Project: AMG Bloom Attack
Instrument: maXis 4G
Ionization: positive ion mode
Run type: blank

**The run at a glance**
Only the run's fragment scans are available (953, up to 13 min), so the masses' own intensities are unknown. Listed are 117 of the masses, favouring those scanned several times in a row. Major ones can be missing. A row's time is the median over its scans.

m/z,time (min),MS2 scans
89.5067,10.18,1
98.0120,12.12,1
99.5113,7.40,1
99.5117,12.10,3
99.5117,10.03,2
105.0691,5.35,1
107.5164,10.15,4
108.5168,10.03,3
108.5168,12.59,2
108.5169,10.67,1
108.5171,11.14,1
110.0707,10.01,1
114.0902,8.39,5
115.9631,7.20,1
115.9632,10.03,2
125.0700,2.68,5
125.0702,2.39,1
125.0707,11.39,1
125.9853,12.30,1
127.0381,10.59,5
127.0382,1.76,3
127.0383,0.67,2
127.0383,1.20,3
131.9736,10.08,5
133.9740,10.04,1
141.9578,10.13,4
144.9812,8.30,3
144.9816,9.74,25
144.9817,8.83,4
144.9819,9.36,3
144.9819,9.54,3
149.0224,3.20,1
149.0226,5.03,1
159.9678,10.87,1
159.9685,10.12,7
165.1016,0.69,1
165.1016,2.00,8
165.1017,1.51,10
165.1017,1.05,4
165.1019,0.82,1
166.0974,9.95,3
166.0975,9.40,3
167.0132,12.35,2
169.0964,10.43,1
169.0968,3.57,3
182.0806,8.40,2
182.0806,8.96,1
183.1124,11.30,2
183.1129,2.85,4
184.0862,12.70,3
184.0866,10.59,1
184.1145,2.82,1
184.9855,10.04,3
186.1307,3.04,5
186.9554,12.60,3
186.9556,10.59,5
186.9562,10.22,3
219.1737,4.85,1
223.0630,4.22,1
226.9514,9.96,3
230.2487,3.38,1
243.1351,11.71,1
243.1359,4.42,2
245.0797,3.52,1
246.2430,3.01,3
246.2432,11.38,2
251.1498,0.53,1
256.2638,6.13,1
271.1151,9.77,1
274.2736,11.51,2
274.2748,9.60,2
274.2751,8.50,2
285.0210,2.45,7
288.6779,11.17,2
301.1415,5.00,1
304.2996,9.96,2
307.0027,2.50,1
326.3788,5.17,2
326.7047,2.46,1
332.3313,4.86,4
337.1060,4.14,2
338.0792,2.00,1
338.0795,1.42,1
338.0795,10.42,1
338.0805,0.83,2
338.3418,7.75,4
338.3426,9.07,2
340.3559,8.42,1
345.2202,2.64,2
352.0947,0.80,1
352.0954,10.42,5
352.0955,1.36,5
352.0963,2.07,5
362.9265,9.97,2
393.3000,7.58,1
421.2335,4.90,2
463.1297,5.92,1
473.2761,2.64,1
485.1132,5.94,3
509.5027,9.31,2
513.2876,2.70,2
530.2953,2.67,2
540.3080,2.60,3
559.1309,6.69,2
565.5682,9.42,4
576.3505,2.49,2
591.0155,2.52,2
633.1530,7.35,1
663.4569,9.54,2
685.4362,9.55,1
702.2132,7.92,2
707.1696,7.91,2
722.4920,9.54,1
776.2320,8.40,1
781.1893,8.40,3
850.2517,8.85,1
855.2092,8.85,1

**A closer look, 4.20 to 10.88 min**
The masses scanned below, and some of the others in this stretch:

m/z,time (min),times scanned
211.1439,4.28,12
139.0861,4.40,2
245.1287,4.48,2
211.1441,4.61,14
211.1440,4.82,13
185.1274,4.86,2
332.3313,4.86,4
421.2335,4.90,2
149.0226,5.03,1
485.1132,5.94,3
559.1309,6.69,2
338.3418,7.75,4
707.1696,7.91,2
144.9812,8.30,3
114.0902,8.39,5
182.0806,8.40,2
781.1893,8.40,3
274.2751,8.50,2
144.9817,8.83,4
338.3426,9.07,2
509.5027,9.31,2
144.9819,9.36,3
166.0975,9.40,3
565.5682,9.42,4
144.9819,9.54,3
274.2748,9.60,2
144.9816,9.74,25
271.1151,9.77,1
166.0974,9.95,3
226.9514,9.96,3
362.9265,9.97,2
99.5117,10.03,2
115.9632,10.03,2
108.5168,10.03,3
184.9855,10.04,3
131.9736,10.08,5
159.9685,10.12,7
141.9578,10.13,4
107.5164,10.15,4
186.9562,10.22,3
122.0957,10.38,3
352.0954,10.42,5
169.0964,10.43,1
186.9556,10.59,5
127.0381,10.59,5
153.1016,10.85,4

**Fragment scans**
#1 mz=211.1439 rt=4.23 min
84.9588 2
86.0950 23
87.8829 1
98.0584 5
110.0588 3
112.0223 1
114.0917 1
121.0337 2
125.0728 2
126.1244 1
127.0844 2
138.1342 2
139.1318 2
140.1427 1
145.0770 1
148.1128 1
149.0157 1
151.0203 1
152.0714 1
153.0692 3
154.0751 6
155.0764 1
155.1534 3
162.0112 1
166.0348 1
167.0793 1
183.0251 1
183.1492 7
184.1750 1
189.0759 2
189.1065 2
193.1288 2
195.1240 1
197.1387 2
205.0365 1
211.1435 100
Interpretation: Tentatively Cyclo(proline-leucine), CC(C)CC1NC(=O)C2CCCN2C1=O or a related isomer (C11H18N2O2, [M+H]+). Class: Carboxylic acids and derivatives.
Peak assignments:
- 86.0950 C5H12N+
- 98.0584 C5H8NO+
- 110.0588 C6H8NO+
- 114.0917 C6H12NO+ (loss of C5H7NO)
- 140.1427 C9H18N+ (loss of C2HNO2)
- 145.0770 C9H9N2+
- 148.1128 C10H14N+ (loss of CH5NO2)
- 152.0714 C8H10NO2+ (loss of C3H9N)
- 155.1534 C9H19N2+ (loss of C2O2)
- 183.1492 C10H19N2O+ (loss of CO)
- 211.1435 precursor

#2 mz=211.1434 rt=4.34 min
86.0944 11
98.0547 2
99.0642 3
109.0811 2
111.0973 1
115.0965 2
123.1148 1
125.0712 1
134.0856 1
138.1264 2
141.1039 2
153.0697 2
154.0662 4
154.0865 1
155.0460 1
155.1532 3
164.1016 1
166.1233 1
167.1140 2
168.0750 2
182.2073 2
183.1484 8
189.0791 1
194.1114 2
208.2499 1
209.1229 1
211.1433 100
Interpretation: Tentative composition C11H19N2O2+.

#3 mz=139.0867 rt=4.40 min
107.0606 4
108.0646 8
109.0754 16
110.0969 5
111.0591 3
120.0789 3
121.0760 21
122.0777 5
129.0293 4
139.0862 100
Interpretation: C7H11N2O+; most likely C7H10N2O as [M+H]+. No structure assigned. A better scan would help confirm this.
Peak assignments:
- 107.0606 C6H7N2+ (loss of CH4O)
- 109.0754 C6H9N2+ (loss of CH2O)
- 121.0760 C7H9N2+ (loss of H2O)
- 139.0862 precursor

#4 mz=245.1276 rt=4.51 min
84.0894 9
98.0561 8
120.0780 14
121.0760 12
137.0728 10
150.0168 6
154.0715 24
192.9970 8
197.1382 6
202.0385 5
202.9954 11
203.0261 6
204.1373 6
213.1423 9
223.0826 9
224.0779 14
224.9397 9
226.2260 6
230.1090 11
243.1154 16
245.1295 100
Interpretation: Tentative composition C14H17N2O2+. A better scan would help confirm this.

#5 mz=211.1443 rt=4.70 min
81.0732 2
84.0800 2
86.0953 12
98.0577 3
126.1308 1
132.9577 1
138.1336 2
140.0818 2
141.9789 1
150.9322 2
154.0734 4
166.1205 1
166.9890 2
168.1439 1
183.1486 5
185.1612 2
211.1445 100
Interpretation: C11H19N2O2+; most likely C11H18N2O2 as [M+H]+. No structure assigned. Class: Carboxylic acids and derivatives.
Peak assignments:
- 84.0800 C5H10N+
- 86.0953 C5H12N+
- 166.1205 C10H16NO+ (loss of CH3NO)
- 183.1486 C10H19N2O+ (loss of CO)
- 211.1445 precursor
Ranked candidates for C11H18N2O2 [M+H]+:
- Cyclo(proline-leucine), CC(C)CC1NC(=O)C2CCCN2C1=O: 0.17
- CCC(C)C1NC(=O)CCC2COC1=N2: 0.05
- something else: 0.78

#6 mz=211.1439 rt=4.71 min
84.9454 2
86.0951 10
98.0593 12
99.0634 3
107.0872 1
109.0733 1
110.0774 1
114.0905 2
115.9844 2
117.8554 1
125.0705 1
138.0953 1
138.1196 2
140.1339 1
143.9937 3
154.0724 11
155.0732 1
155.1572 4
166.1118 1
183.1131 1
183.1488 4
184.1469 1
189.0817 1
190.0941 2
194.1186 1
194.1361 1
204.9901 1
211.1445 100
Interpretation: Tentatively Cyclo(proline-leucine), CC(C)CC1NC(=O)C2CCCN2C1=O or a related isomer (C11H18N2O2, [M+H]+). Class: Carboxylic acids and derivatives.
Peak assignments:
- 86.0951 C5H12N+
- 98.0593 C5H8NO+
- 114.0905 C6H12NO+ (loss of C5H7NO)
- 125.0705 C6H9N2O+ (loss of C5H10O)
- 183.1131 C9H15N2O2+ (loss of C2H4)
- 183.1488 C10H19N2O+ (loss of CO)
- 194.1186 C11H16NO2+ (loss of NH3)
- 211.1445 precursor

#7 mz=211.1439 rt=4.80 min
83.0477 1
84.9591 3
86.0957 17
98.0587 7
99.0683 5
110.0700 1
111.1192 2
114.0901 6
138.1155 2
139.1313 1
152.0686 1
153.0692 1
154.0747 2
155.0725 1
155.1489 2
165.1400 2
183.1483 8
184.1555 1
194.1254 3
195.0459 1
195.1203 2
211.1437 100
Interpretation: Tentatively Cyclo(proline-leucine), CC(C)CC1NC(=O)C2CCCN2C1=O or a related isomer (C11H18N2O2, [M+H]+). Class: Carboxylic acids and derivatives.
Peak assignments:
- 83.0477 C5H7O+
- 86.0957 C5H12N+
- 98.0587 C5H8NO+
- 114.0901 C6H12NO+ (loss of C5H7NO)
- 152.0686 C8H10NO2+ (loss of C3H9N)
- 183.1483 C10H19N2O+ (loss of CO)
- 211.1437 precursor
Ranked candidates for C11H18N2O2 [M+H]+:
- Cyclo(proline-leucine), CC(C)CC1NC(=O)C2CCCN2C1=O: 0.44
- CCCCC1NC(=O)C2CCCN2C1=O: 0.05
- something else: 0.51

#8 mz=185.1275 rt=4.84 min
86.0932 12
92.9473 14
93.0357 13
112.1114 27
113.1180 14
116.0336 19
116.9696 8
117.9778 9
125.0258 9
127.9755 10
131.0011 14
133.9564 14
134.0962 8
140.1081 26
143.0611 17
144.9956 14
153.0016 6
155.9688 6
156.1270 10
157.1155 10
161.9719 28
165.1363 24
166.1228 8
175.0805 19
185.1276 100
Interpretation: Tentative composition C9H17N2O2+. A better scan would help confirm this. Much of the strong signal is not assigned to this ion.

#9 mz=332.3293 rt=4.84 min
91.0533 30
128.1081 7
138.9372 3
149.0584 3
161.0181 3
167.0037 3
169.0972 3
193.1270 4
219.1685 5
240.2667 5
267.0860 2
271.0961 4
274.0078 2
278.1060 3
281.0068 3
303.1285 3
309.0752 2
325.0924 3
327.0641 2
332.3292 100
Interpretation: Tentatively Benzyl-dimethyl-tetradecylammonium, CCCCCCCCCCCCCC[N+](C)(C)Cc1ccccc1 or a related isomer (C23H42N, [M]+).

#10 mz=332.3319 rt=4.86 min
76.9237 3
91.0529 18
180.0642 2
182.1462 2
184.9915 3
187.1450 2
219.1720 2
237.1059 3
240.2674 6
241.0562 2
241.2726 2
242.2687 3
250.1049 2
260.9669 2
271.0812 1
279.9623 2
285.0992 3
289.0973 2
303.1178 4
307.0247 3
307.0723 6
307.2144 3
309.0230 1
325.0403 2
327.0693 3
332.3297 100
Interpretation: Tentatively Benzyl-dimethyl-tetradecylammonium, CCCCCCCCCCCCCC[N+](C)(C)Cc1ccccc1 or a related isomer (C23H42N, [M]+).

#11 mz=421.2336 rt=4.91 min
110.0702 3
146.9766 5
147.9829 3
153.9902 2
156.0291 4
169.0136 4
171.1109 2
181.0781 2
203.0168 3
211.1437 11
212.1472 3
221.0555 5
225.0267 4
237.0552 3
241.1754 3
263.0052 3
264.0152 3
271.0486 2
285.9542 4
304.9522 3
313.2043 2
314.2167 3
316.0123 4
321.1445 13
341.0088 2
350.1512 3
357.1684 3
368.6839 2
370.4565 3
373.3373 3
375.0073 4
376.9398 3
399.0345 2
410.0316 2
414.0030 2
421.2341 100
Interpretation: [M+Na]+ of C18H39O7P; best candidate, uncertain: Tri(butoxyethyl)phosphate, CCCCOCCOP(=O)(OCCOCCCC)OCCOCCCC.

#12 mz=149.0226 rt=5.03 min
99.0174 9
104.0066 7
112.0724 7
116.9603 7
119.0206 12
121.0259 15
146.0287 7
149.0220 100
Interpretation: Tentative composition C8H5O3+. Possibly formed in the source.

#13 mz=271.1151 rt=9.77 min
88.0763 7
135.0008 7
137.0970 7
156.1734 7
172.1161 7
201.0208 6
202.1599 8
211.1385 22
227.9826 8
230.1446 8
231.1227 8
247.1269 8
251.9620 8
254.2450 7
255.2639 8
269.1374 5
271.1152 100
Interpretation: Low-mass fragments fit 88.0763 C4H10NO+.

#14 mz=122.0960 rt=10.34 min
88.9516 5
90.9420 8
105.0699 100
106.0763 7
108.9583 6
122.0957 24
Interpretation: The ion is C8H12N+.
Peak assignments:
- 105.0699 C8H9+ (loss of NH3)
- 122.0957 precursor

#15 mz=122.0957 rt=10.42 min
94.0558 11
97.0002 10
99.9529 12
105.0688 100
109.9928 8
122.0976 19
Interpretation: The ion is C8H12N+.
Peak assignments:
- 105.0688 C8H9+ (loss of NH3)
- 122.0976 precursor

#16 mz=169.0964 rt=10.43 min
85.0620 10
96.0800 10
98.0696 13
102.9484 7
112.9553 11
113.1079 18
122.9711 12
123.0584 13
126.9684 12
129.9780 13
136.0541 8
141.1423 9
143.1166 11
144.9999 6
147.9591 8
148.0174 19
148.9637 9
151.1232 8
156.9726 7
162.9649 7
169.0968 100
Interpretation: Tentative composition C8H13N2O2+. A better scan would help confirm this.

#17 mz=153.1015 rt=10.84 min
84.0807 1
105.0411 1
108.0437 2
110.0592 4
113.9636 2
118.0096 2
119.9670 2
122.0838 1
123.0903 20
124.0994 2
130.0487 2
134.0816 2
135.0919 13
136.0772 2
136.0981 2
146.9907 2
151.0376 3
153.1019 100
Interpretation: C8H13N2O+; most likely C8H12N2O as [M+H]+. No structure assigned.
Peak assignments:
- 84.0807 C5H10N+ (loss of C3H3NO)
- 108.0437 C6H6NO+ (loss of C2H7N)
- 110.0592 C6H8NO+ (loss of C2H5N)
- 123.0903 C7H11N2+ (loss of CH2O)
- 135.0919 C8H11N2+ (loss of H2O)
- 153.1019 precursor

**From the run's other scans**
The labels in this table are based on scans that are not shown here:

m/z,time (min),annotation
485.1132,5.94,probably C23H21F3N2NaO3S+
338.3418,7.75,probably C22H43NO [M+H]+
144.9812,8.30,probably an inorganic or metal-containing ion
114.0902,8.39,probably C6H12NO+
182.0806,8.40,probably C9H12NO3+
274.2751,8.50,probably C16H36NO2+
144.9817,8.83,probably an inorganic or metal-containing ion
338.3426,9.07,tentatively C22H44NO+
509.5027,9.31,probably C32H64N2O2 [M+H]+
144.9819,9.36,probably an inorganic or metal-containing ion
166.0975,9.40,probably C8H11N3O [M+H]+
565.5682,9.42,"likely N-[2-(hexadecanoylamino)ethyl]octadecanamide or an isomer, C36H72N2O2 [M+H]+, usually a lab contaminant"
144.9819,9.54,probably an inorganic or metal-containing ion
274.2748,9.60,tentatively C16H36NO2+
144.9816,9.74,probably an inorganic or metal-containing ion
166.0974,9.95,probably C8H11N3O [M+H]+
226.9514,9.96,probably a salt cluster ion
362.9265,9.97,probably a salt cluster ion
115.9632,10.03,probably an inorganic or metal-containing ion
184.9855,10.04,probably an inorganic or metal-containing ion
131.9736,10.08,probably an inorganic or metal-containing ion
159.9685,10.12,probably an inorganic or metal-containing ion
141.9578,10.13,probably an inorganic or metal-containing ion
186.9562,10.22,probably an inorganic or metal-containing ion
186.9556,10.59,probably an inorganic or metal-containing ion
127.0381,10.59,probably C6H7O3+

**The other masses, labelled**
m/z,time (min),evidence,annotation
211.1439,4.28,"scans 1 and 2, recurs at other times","tentatively Cyclo(proline-leucine) or an isomer, C11H18N2O2 [M+H]+ (perhaps background, or a peak's tail)"
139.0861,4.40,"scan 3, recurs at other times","probably C7H10N2O [M+H]+ (perhaps background, or a peak's tail)"
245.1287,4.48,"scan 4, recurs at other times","tentatively C14H17N2O2+ (perhaps background, or a peak's tail)"
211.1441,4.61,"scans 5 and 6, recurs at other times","tentatively Cyclo(proline-leucine) or an isomer, C11H18N2O2 [M+H]+ (perhaps background, or a peak's tail)"
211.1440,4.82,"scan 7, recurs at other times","tentatively Cyclo(proline-leucine) or an isomer, C11H18N2O2 [M+H]+ (perhaps background, or a peak's tail)"
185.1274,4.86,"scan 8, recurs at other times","tentatively C9H17N2O2+ (the spectrum may be mixed) (perhaps background, or a peak's tail)"
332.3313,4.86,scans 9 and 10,"tentatively Benzyl-dimethyl-tetradecylammonium or an isomer, C23H42N [M]+, usually a lab contaminant"
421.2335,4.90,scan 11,"tentatively Tri(butoxyethyl)phosphate, C18H39O7P [M+Na]+, usually a lab contaminant"
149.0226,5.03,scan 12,tentatively C8H5O3+
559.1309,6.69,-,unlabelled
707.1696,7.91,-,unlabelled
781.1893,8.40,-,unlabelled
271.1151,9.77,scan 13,unlabelled
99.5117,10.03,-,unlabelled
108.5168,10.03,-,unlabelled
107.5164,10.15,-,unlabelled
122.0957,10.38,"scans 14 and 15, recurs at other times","C8H12N+ (perhaps background, or a peak's tail)"
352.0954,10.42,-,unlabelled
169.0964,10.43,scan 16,tentatively C8H13N2O2+
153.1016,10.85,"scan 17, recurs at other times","probably C8H12N2O [M+H]+ (perhaps background, or a peak's tail)"